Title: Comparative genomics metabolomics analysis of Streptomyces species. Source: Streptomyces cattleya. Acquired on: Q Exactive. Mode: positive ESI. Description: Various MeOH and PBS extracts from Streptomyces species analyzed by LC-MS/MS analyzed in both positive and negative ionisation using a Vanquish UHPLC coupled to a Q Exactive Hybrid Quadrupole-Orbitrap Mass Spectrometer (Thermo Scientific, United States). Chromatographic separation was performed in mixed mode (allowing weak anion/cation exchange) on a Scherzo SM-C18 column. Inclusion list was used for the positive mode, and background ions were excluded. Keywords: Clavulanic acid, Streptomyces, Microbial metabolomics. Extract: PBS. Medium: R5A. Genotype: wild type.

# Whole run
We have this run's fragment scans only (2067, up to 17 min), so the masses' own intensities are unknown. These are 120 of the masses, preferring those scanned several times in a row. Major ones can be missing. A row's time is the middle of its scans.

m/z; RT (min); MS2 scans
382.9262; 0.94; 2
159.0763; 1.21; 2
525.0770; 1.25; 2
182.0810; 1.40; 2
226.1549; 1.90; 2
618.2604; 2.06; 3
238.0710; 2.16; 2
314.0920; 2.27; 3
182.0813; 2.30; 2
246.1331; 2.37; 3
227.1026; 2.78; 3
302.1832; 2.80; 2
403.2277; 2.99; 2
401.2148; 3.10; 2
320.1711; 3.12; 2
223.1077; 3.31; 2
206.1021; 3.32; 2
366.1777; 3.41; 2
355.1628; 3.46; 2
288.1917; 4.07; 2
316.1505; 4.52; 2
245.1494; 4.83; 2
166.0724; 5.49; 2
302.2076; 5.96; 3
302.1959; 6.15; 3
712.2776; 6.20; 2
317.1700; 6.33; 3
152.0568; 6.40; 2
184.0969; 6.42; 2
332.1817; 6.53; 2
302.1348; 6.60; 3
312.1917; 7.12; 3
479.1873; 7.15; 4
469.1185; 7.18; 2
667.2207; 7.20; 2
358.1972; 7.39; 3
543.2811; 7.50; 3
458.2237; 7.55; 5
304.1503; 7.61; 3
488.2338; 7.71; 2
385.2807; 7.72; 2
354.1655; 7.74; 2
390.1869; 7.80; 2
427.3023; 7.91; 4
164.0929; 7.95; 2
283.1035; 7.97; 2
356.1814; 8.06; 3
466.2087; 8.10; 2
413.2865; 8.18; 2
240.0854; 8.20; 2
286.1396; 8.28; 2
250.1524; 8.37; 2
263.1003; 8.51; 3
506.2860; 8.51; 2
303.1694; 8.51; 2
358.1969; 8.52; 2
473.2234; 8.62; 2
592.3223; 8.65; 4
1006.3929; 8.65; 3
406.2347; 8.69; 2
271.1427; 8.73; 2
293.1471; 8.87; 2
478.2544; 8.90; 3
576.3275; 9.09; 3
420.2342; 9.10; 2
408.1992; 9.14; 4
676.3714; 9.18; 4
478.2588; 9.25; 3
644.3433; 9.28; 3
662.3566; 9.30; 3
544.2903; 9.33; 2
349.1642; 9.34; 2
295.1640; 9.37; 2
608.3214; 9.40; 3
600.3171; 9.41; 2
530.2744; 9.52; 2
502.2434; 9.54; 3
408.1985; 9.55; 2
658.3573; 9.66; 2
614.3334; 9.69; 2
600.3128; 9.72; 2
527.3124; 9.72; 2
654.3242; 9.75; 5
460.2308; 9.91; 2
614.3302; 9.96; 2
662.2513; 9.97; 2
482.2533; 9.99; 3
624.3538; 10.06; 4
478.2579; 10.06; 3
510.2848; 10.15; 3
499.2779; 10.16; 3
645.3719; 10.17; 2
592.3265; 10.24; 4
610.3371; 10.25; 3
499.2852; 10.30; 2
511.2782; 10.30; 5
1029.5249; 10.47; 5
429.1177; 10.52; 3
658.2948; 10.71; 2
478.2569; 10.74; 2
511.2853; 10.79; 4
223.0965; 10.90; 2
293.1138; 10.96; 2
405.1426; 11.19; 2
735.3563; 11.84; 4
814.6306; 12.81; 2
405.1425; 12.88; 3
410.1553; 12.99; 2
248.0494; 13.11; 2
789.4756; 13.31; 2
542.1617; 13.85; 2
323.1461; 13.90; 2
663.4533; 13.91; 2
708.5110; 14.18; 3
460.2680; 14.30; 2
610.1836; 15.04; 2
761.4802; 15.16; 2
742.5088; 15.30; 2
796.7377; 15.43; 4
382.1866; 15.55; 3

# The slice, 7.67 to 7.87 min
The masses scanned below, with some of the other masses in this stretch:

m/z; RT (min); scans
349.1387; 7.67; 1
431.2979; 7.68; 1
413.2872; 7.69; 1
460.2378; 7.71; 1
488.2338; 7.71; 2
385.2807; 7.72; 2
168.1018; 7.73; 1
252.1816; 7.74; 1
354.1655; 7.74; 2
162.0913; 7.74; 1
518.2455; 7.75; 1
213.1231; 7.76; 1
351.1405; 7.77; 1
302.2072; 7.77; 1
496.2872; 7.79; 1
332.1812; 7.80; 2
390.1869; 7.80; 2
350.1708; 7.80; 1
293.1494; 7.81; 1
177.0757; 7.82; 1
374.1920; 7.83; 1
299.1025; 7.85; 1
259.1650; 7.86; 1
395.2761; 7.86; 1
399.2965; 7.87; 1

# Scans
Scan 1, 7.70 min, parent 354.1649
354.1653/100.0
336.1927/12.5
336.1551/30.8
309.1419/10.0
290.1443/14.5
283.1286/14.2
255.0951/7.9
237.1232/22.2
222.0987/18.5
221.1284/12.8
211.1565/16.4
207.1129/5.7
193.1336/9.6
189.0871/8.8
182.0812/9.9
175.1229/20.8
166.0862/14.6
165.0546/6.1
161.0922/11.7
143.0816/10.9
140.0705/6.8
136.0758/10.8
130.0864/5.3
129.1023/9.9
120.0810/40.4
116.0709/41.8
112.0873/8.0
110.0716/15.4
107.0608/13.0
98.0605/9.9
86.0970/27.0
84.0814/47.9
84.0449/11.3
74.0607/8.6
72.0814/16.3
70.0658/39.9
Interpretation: Precursor loses H2O to 336.1551. Fragments with one fitting formula: 161.0922 C6H13N2O3+, 143.0816 C6H11N2O2+, 140.0705 C7H10NO2+, 136.0758 C8H10NO+, 130.0864 C6H12NO2+, 129.1023 C6H13N2O+, 120.0810 C8H10N+, 116.0709 C5H10NO2+, 112.0873 C5H10N3+, 110.0716 C5H8N3+, 107.0608 C6H7N2+, 98.0605 C5H8NO+, 86.0970 C5H12N+, 84.0814 C5H10N+, 84.0449 C4H6NO+, 74.0607 C3H8NO+, 72.0814 C4H10N+, 70.0658 C4H8N+. Tentative formulas, best first: C16H24N3O6+ 0.29.

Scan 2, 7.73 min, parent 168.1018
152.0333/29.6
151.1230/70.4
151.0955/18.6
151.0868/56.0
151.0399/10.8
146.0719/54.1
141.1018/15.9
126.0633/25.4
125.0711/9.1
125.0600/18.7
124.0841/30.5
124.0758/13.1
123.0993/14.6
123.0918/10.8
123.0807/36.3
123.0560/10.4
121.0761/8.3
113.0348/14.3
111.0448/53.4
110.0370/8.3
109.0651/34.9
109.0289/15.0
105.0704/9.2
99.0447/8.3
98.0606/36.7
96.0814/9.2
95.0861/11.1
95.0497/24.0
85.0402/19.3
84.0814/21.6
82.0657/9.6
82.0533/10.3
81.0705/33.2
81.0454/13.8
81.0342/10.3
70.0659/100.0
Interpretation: Ion formula C9H14NO2+; adduct and structure open.
Structure candidates for C9H13NO2 [M+H]+, most likely first:
- Azaspirodecanedione, O=C1CC2(CCCC2)CC(=O)N1, p=10%
- 2,6-dimethyl-2,6,7,8-tetrahydro-1H-pyrrolizine-3,5-dione, CC1CC2CC(C)C(=O)N2C1=O, p=4%
- not listed, p=86%
Peak assignments:
- 125.0600: C7H9O2+ loss of C2H5N
- 124.0758: C7H10NO+ loss of C2H4O
- 123.0807: C8H11O+ loss of CH3NO
- 111.0448: C6H7O2+ loss of C3H7N
- 109.0651: C7H9O+ loss of C2H5NO
- 109.0289: C6H5O2+ loss of C3H9N
- 105.0704: C8H9+ loss of CH5NO2
- 99.0447: C5H7O2+ loss of C4H7N
- 98.0606: C5H8NO+ loss of C4H6O
- 96.0814: C6H10N+ loss of C3H4O2
- 95.0861: C7H11+ loss of C2H3NO2
- 95.0497: C6H7O+ loss of C3H7NO
- 84.0814: C5H10N+ loss of C4H4O2
- 82.0657: C5H8N+ loss of C4H6O2
- 81.0705: C6H9+ loss of C3H5NO2
- 81.0342: C5H5O+ loss of C4H9NO
- 70.0659: C4H8N+ loss of C5H6O2

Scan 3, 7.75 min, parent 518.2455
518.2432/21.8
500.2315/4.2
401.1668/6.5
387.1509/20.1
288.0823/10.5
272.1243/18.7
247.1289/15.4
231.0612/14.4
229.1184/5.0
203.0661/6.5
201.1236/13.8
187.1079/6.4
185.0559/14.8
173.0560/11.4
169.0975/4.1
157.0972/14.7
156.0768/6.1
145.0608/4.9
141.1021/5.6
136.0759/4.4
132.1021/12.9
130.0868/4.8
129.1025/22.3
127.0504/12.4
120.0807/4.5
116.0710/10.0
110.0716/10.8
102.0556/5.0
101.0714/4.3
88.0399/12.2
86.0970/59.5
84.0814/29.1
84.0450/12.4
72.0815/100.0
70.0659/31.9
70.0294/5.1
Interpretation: Ion formula probably C21H36N5O10+.
Peak assignments:
- 518.2432: C21H36N5O10+ precursor
- 401.1668: C16H25N4O8+
- 387.1509: C15H23N4O8+
- 288.0823: C10H14N3O7+
- 272.1243: C11H18N3O5+
- 247.1289: C10H19N2O5+
- 231.0612: C8H11N2O6+
- 229.1184: C10H17N2O4+
- 203.0661: C7H11N2O5+
- 201.1236: C9H17N2O3+
- 187.1079: C8H15N2O3+
- 185.0559: C7H9N2O4+
- 173.0560: C6H9N2O4+
- 169.0975: C8H13N2O2+
- 157.0972: C7H13N2O2+
- 156.0768: C6H10N3O2+
- 145.0608: C5H9N2O3+
- 141.1021: C7H13N2O+
- 136.0759: C8H10NO+
- 132.1021: C6H14NO2+
- 130.0868: C6H12NO2+
- 129.1025: C6H13N2O+
- 127.0504: C5H7N2O2+
- 120.0807: C8H10N+
- 116.0710: C5H10NO2+
- 110.0716: C5H8N3+
- 102.0556: C4H8NO2+
- 101.0714: C4H9N2O+
- 88.0399: C3H6NO2+
- 86.0970: C5H12N+
- 84.0814: C5H10N+
- 84.0450: C4H6NO+
- 72.0815: C4H10N+
- 70.0659: C4H8N+
- 70.0294: C3H4NO+

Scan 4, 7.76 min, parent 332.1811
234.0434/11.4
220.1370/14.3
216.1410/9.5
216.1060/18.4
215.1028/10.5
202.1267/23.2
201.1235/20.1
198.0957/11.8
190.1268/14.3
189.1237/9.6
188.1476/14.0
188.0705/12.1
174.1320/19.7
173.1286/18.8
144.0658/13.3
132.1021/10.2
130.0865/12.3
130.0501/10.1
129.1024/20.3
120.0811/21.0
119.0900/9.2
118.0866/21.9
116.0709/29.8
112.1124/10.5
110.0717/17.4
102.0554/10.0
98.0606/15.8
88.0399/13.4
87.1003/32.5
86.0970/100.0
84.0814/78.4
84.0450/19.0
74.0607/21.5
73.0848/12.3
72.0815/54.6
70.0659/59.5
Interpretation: Ion formula probably C14H26N3O6+. This scan alone may not settle the call.
Peak assignments:
- 215.1028: C9H15N2O4+
- 201.1235: C9H17N2O3+
- 189.1237: C8H17N2O3+
- 188.0705: C11H10NO2+
- 173.1286: C8H17N2O2+
- 144.0658: C6H10NO3+
- 132.1021: C6H14NO2+
- 130.0865: C6H12NO2+
- 130.0501: C5H8NO3+
- 129.1024: C6H13N2O+
- 120.0811: C8H10N+
- 118.0866: C5H12NO2+
- 116.0709: C5H10NO2+
- 112.1124: C7H14N+
- 110.0717: C5H8N3+
- 102.0554: C4H8NO2+
- 98.0606: C5H8NO+
- 88.0399: C3H6NO2+
- 86.0970: C5H12N+
- 84.0814: C5H10N+
- 84.0450: C4H6NO+
- 74.0607: C3H8NO+
- 72.0815: C4H10N+
- 70.0659: C4H8N+

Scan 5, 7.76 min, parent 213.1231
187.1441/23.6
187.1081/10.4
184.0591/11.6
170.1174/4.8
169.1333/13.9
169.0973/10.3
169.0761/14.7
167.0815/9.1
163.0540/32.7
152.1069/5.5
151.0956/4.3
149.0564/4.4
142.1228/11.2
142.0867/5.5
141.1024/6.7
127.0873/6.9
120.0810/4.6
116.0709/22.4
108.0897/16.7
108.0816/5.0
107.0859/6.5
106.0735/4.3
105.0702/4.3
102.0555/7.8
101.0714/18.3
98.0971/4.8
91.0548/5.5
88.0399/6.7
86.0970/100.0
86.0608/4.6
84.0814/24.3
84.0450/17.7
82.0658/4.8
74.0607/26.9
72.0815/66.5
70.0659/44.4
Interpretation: Ion C10H17N2O3+, likely [M+H]+ of C10H16N2O3; structure open.
Peak assignments:
- 187.1081: C8H15N2O3+ loss of C2H2
- 170.1174: C9H16NO2+ loss of HNCO
- 169.1333: C9H17N2O+ loss of CO2
- 169.0973: C8H13N2O2+ loss of C2H4O
- 167.0815: C8H11N2O2+ loss of C2H6O
- 152.1069: C9H14NO+ loss of CH3NO2
- 142.1228: C8H16NO+ loss of C2HNO2
- 142.0867: C7H12NO2+ loss of C3H5NO
- 141.1024: C7H13N2O+ loss of C3H4O2
- 127.0873: C6H11N2O+ loss of C4H6O2
- 120.0810: C8H10N+ loss of C2H7NO3
- 116.0709: C5H10NO2+ loss of C5H7NO
- 108.0816: C7H10N+
- 107.0859: C8H11+
- 105.0702: C8H9+
- 102.0555: C4H8NO2+
- 101.0714: C4H9N2O+
- 98.0971: C6H12N+
- 91.0548: C7H7+
- 88.0399: C3H6NO2+
- 86.0970: C5H12N+
- 86.0608: C4H8NO+
- 84.0814: C5H10N+
- 84.0450: C4H6NO+
- 82.0658: C5H8N+
- 74.0607: C3H8NO+
- 72.0815: C4H10N+
- 70.0659: C4H8N+

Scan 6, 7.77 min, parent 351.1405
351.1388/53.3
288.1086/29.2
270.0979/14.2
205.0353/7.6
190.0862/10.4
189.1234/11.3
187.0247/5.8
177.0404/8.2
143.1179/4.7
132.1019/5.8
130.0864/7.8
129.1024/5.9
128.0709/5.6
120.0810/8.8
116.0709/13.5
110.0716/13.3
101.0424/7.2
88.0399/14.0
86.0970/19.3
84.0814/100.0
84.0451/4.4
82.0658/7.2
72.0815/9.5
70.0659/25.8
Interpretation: Fragments with one fitting formula: 132.1019 C6H14NO2+, 130.0864 C6H12NO2+, 129.1024 C6H13N2O+, 128.0709 C6H10NO2+, 120.0810 C8H10N+, 116.0709 C5H10NO2+, 110.0716 C5H8N3+, 88.0399 C3H6NO2+, 86.0970 C5H12N+, 84.0814 C5H10N+, 82.0658 C5H8N+, 72.0815 C4H10N+. Tentative formulas, best first: C13H23N2O9+ 0.29.

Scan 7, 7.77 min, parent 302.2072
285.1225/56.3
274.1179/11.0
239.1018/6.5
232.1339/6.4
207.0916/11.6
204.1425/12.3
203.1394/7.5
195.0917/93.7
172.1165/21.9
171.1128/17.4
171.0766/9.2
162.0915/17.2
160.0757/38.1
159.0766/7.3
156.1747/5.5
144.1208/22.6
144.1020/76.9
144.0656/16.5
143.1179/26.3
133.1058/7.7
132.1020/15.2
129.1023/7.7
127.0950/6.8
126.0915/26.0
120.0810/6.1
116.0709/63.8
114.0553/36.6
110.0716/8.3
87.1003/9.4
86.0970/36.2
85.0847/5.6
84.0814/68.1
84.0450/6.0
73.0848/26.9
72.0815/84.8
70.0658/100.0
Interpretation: Ion C14H28N3O4+, likely [M+H]+ of C14H27N3O4; structure open. This scan alone may not settle the call.
Peak assignments:
- 203.1394: C9H19N2O3+ loss of C5H9NO
- 171.1128: C8H15N2O2+
- 171.0766: C7H11N2O3+
- 162.0915: C10H12NO+
- 160.0757: C10H10NO+
- 159.0766: C6H11N2O3+
- 156.1747: C10H22N+
- 144.1020: C7H14NO2+
- 144.0656: C6H10NO3+
- 143.1179: C7H15N2O+
- 132.1020: C6H14NO2+
- 129.1023: C6H13N2O+
- 126.0915: C7H12NO+
- 120.0810: C8H10N+
- 116.0709: C5H10NO2+
- 114.0553: C5H8NO2+
- 110.0716: C5H8N3+
- 86.0970: C5H12N+
- 84.0814: C5H10N+
- 84.0450: C4H6NO+
- 72.0815: C4H10N+
- 70.0658: C4H8N+

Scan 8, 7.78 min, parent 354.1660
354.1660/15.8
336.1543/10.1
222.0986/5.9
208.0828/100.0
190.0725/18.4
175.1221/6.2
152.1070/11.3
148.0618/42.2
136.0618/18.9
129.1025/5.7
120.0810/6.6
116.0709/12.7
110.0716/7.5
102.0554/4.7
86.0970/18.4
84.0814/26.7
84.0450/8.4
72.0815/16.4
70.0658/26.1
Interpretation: Fragments with one fitting formula: 152.1070 C9H14NO+, 148.0618 C6H6N5+, 136.0618 C5H6N5+, 129.1025 C6H13N2O+, 120.0810 C8H10N+, 116.0709 C5H10NO2+, 110.0716 C5H8N3+, 86.0970 C5H12N+, 84.0814 C5H10N+, 84.0450 C4H6NO+, 72.0815 C4H10N+, 70.0658 C4H8N+.

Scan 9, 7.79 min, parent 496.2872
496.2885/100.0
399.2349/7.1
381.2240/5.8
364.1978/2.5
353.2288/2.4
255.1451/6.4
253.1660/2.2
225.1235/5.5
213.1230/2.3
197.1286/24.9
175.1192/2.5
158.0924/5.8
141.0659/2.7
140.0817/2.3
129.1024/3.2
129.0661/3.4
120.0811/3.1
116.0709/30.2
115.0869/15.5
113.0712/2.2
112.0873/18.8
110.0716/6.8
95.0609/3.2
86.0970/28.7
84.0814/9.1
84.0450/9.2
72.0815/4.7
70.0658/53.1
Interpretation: Fragments with one fitting formula: 158.0924 C6H12N3O2+, 141.0659 C6H9N2O2+, 129.1024 C6H13N2O+, 129.0661 C5H9N2O2+, 120.0811 C8H10N+, 116.0709 C5H10NO2+, 115.0869 C5H11N2O+, 112.0873 C5H10N3+, 110.0716 C5H8N3+, 95.0609 C5H7N2+, 86.0970 C5H12N+, 84.0814 C5H10N+, 84.0450 C4H6NO+, 72.0815 C4H10N+, 70.0658 C4H8N+.

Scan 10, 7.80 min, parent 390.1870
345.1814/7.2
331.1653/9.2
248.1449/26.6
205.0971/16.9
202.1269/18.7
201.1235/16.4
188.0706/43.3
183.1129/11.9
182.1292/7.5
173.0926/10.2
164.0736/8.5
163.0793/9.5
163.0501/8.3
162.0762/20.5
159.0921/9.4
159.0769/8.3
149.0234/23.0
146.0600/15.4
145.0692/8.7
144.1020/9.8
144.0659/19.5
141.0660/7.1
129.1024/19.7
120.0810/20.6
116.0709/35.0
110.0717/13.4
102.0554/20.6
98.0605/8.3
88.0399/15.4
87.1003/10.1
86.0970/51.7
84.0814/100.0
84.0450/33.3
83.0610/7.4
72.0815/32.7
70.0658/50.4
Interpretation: Ion formula probably C16H28N3O8+. This spectrum alone may not be enough to confirm it.
Structure candidates for C16H27N3O8 [M+H]+, most likely first:
- Glu-Glu-Leu, CC(C)CC(NC(=O)C(CCC(=O)O)NC(=O)C(N)CCC(=O)O)C(=O)O, p=16%
- Glu-Glu-Ile, CCC(C)C(NC(=O)C(CCC(=O)O)NC(=O)C(N)CCC(=O)O)C(=O)O, p=3%
- not listed, p=81%
Peak assignments:
- 205.0971: C11H13N2O2+
- 201.1235: C9H17N2O3+
- 188.0706: C11H10NO2+
- 183.1129: C9H15N2O2+
- 182.1292: C9H16N3O+
- 173.0926: C7H13N2O3+
- 163.0501: C8H7N2O2+
- 162.0762: C6H12NO4+
- 159.0921: C10H11N2+
- 159.0769: C6H11N2O3+
- 149.0234: C8H5O3+
- 146.0600: C9H8NO+
- 144.1020: C7H14NO2+
- 144.0659: C6H10NO3+
- 141.0660: C6H9N2O2+
- 129.1024: C6H13N2O+
- 120.0810: C8H10N+
- 116.0709: C5H10NO2+
- 110.0717: C5H8N3+
- 102.0554: C4H8NO2+
- 98.0605: C5H8NO+
- 88.0399: C3H6NO2+
- 86.0970: C5H12N+
- 84.0814: C5H10N+
- 84.0450: C4H6NO+
- 83.0610: C4H7N2+
- 72.0815: C4H10N+
- 70.0658: C4H8N+

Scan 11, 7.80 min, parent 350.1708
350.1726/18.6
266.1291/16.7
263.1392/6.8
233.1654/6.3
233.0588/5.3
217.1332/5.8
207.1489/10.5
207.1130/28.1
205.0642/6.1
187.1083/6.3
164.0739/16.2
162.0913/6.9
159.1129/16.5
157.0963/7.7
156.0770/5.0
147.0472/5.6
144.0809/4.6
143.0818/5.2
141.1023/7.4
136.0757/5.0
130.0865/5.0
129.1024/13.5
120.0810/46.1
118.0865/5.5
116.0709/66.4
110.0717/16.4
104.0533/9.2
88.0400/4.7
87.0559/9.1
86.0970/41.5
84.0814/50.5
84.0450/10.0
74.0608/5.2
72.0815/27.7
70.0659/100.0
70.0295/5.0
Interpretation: Likely Ser-Phe-Pro, NC(CO)C(=O)NC(Cc1ccccc1)C(=O)N1CCCC1C(=O)O or a close isomer (C17H23N3O5, [M+H]+). Likely class: Carboxylic acids and derivatives.
Peak assignments:
- 350.1726: C17H24N3O5+ precursor
- 266.1291: C16H16N3O+
- 263.1392: C14H19N2O3+ loss of C3H5NO2
- 233.1654: C14H21N2O+
- 217.1332: C13H17N2O+
- 207.1489: C12H19N2O+
- 207.1130: C11H15N2O2+
- 187.1083: C8H15N2O3+
- 162.0913: C10H12NO+
- 159.1129: C7H15N2O2+
- 156.0770: C6H10N3O2+
- 144.0809: C10H10N+
- 143.0818: C6H11N2O2+
- 141.1023: C7H13N2O+
- 136.0757: C8H10NO+
- 130.0865: C6H12NO2+
- 129.1024: C6H13N2O+
- 120.0810: C8H10N+
- 118.0865: C5H12NO2+
- 116.0709: C5H10NO2+
- 110.0717: C5H8N3+
- 88.0400: C3H6NO2+
- 87.0559: C3H7N2O+
- 86.0970: C5H12N+
- 84.0814: C5H10N+
- 84.0450: C4H6NO+
- 74.0608: C3H8NO+
- 72.0815: C4H10N+
- 70.0659: C4H8N+
- 70.0295: C3H4NO+

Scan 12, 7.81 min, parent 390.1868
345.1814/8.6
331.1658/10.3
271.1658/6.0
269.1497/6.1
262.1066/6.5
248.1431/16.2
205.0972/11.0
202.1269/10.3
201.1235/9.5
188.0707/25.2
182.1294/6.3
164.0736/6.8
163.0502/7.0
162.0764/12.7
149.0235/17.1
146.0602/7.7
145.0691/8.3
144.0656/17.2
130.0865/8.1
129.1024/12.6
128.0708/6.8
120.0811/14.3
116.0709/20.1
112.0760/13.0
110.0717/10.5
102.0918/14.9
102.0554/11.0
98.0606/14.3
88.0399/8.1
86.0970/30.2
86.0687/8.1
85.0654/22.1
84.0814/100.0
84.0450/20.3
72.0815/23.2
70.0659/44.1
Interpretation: Fragments with one fitting formula: 162.0764 C6H12NO4+, 144.0656 C6H10NO3+, 130.0865 C6H12NO2+, 129.1024 C6H13N2O+, 128.0708 C6H10NO2+, 120.0811 C8H10N+, 116.0709 C5H10NO2+, 112.0760 C6H10NO+, 110.0717 C5H8N3+, 102.0918 C5H12NO+, 102.0554 C4H8NO2+, 98.0606 C5H8NO+, 88.0399 C3H6NO2+, 86.0970 C5H12N+, 85.0654 C5H9O+, 84.0814 C5H10N+, 84.0450 C4H6NO+, 72.0815 C4H10N+.

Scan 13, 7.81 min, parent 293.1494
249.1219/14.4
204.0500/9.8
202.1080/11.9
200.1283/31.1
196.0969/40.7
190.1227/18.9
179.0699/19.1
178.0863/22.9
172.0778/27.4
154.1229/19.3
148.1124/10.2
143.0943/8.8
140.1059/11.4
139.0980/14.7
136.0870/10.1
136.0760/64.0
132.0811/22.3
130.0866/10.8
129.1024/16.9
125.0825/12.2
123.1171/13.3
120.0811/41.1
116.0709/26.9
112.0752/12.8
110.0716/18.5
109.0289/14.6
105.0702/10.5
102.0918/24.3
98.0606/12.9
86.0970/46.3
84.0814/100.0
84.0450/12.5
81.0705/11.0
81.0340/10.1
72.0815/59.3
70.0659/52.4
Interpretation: Ion C15H21N2O4+, likely [M+H]+ of C15H20N2O4; structure open. Likely class: Carboxylic acids and derivatives. This scan alone may not settle the call.
Peak assignments:
- 202.1080: C9H16NO4+ loss of C6H5N
- 200.1283: C10H18NO3+ loss of C5H3NO
- 196.0969: C10H14NO3+ loss of C5H7NO
- 190.1227: C12H16NO+
- 179.0699: C10H11O3+
- 178.0863: C10H12NO2+
- 154.1229: C9H16NO+
- 148.1124: C10H14N+
- 136.0760: C8H10NO+
- 132.0811: C9H10N+
- 130.0866: C6H12NO2+
- 129.1024: C6H13N2O+
- 123.1171: C9H15+
- 120.0811: C8H10N+
- 116.0709: C5H10NO2+
- 112.0752: C6H10NO+
- 109.0289: C6H5O2+
- 105.0702: C8H9+
- 102.0918: C5H12NO+
- 98.0606: C5H8NO+
- 86.0970: C5H12N+
- 84.0814: C5H10N+
- 84.0450: C4H6NO+
- 81.0705: C6H9+
- 81.0340: C5H5O+
- 72.0815: C4H10N+
- 70.0659: C4H8N+

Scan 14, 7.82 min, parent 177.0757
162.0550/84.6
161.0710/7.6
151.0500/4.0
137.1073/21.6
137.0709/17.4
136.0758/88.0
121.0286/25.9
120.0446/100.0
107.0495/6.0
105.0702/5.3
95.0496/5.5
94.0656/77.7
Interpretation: Ion formula probably C7H13O5+. Much of the strong signal is not assigned to this ion.

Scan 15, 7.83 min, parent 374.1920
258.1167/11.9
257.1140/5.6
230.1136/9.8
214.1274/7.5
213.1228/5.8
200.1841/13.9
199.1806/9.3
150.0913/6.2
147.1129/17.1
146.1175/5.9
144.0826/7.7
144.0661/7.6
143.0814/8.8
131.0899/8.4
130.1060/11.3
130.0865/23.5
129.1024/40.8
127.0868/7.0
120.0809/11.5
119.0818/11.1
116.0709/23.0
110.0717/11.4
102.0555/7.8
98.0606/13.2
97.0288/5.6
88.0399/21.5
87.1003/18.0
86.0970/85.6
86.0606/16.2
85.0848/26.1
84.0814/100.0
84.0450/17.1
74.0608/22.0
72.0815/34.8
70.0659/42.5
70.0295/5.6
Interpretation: Fragments with one fitting formula: 150.0913 C9H12NO+, 147.1129 C6H15N2O2+, 146.1175 C7H16NO2+, 144.0661 C6H10NO3+, 143.0814 C6H11N2O2+, 130.0865 C6H12NO2+, 129.1024 C6H13N2O+, 127.0868 C6H11N2O+, 120.0809 C8H10N+, 119.0818 C4H11N2O2+, 116.0709 C5H10NO2+, 110.0717 C5H8N3+, 102.0555 C4H8NO2+, 98.0606 C5H8NO+, 97.0288 C5H5O2+, 88.0399 C3H6NO2+, 86.0970 C5H12N+, 86.0606 C4H8NO+, 84.0814 C5H10N+, 84.0450 C4H6NO+, 74.0608 C3H8NO+, 72.0815 C4H10N+.

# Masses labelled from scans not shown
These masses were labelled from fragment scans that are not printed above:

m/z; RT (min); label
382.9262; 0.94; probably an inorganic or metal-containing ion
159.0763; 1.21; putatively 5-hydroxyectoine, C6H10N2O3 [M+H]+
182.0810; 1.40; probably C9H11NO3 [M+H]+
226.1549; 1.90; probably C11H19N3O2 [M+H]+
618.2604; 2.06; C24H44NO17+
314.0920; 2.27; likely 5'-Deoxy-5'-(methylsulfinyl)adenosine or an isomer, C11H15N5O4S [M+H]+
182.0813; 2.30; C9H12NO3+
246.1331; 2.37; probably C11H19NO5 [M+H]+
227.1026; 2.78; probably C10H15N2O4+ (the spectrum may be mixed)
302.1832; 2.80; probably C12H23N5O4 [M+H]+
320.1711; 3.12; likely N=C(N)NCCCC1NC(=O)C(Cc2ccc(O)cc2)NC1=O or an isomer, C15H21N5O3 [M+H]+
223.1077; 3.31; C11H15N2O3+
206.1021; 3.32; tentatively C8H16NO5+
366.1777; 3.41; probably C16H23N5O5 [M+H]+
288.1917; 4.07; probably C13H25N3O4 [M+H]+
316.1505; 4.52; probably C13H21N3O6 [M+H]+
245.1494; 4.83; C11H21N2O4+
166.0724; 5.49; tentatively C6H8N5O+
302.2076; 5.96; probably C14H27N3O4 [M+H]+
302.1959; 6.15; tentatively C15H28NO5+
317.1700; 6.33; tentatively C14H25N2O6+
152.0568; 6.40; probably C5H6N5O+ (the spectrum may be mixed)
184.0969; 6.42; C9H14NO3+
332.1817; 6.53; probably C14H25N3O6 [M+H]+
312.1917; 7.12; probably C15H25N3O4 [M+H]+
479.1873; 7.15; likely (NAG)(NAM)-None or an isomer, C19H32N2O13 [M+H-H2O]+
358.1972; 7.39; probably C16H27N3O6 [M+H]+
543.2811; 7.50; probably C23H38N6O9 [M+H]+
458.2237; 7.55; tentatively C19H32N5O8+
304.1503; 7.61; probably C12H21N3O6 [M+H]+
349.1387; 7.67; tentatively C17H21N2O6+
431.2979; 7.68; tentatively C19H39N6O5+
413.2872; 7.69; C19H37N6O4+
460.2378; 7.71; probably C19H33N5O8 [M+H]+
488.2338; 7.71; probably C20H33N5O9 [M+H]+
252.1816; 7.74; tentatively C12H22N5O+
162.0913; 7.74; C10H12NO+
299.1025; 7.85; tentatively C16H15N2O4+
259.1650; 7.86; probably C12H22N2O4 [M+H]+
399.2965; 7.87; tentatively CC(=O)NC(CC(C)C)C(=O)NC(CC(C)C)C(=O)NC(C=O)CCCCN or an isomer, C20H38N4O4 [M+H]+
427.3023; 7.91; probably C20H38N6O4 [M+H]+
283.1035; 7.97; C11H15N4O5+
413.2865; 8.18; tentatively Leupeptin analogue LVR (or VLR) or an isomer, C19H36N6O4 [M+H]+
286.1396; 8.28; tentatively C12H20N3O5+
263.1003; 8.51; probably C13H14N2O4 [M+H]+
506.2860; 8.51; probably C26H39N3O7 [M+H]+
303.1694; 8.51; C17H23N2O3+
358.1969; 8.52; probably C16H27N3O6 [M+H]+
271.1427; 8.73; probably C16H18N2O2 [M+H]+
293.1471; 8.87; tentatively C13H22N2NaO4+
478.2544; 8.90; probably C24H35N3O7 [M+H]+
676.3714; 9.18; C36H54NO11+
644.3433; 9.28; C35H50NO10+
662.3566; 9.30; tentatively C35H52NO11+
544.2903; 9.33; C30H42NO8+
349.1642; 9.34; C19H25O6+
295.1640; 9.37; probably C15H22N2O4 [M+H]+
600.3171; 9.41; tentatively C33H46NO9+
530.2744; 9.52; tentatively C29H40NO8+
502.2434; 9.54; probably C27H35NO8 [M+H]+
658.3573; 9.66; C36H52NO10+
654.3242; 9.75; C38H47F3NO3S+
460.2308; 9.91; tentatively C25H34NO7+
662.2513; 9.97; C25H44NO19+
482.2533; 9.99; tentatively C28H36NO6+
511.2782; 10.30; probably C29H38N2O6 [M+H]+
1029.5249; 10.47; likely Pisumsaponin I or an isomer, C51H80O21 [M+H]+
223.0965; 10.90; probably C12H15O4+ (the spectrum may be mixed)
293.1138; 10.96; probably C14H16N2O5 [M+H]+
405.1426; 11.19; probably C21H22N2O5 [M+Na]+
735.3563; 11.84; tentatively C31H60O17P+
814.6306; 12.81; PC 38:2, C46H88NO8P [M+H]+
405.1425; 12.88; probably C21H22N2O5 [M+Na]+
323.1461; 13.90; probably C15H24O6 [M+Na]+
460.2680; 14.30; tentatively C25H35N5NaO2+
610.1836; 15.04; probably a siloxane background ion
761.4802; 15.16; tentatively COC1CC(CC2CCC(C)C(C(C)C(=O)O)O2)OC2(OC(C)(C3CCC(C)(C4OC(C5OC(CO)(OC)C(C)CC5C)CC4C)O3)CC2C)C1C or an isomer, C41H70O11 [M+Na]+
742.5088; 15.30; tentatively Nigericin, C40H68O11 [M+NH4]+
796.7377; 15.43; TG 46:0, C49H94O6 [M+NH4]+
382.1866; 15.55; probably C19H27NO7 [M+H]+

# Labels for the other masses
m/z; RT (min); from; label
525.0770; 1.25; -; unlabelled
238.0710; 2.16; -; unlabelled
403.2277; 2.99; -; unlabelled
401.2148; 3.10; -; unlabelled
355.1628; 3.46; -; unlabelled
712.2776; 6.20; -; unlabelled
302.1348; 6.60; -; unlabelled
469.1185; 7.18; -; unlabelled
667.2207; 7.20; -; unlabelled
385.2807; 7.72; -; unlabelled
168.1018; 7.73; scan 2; C9H14NO2+
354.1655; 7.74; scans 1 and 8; unlabelled
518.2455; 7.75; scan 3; tentatively C21H36N5O10+
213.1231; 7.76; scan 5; probably C10H16N2O3 [M+H]+
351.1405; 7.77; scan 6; unlabelled
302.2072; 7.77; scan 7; probably C14H27N3O4 [M+H]+
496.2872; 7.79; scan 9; unlabelled
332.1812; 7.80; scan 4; tentatively C14H26N3O6+
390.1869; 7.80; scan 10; tentatively C16H28N3O8+
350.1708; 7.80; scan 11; likely Ser-Phe-Pro or an isomer, C17H23N3O5 [M+H]+
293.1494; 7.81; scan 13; probably C15H20N2O4 [M+H]+
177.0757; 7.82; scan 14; tentatively C7H13O5+ (the spectrum may be mixed)
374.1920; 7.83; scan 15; unlabelled
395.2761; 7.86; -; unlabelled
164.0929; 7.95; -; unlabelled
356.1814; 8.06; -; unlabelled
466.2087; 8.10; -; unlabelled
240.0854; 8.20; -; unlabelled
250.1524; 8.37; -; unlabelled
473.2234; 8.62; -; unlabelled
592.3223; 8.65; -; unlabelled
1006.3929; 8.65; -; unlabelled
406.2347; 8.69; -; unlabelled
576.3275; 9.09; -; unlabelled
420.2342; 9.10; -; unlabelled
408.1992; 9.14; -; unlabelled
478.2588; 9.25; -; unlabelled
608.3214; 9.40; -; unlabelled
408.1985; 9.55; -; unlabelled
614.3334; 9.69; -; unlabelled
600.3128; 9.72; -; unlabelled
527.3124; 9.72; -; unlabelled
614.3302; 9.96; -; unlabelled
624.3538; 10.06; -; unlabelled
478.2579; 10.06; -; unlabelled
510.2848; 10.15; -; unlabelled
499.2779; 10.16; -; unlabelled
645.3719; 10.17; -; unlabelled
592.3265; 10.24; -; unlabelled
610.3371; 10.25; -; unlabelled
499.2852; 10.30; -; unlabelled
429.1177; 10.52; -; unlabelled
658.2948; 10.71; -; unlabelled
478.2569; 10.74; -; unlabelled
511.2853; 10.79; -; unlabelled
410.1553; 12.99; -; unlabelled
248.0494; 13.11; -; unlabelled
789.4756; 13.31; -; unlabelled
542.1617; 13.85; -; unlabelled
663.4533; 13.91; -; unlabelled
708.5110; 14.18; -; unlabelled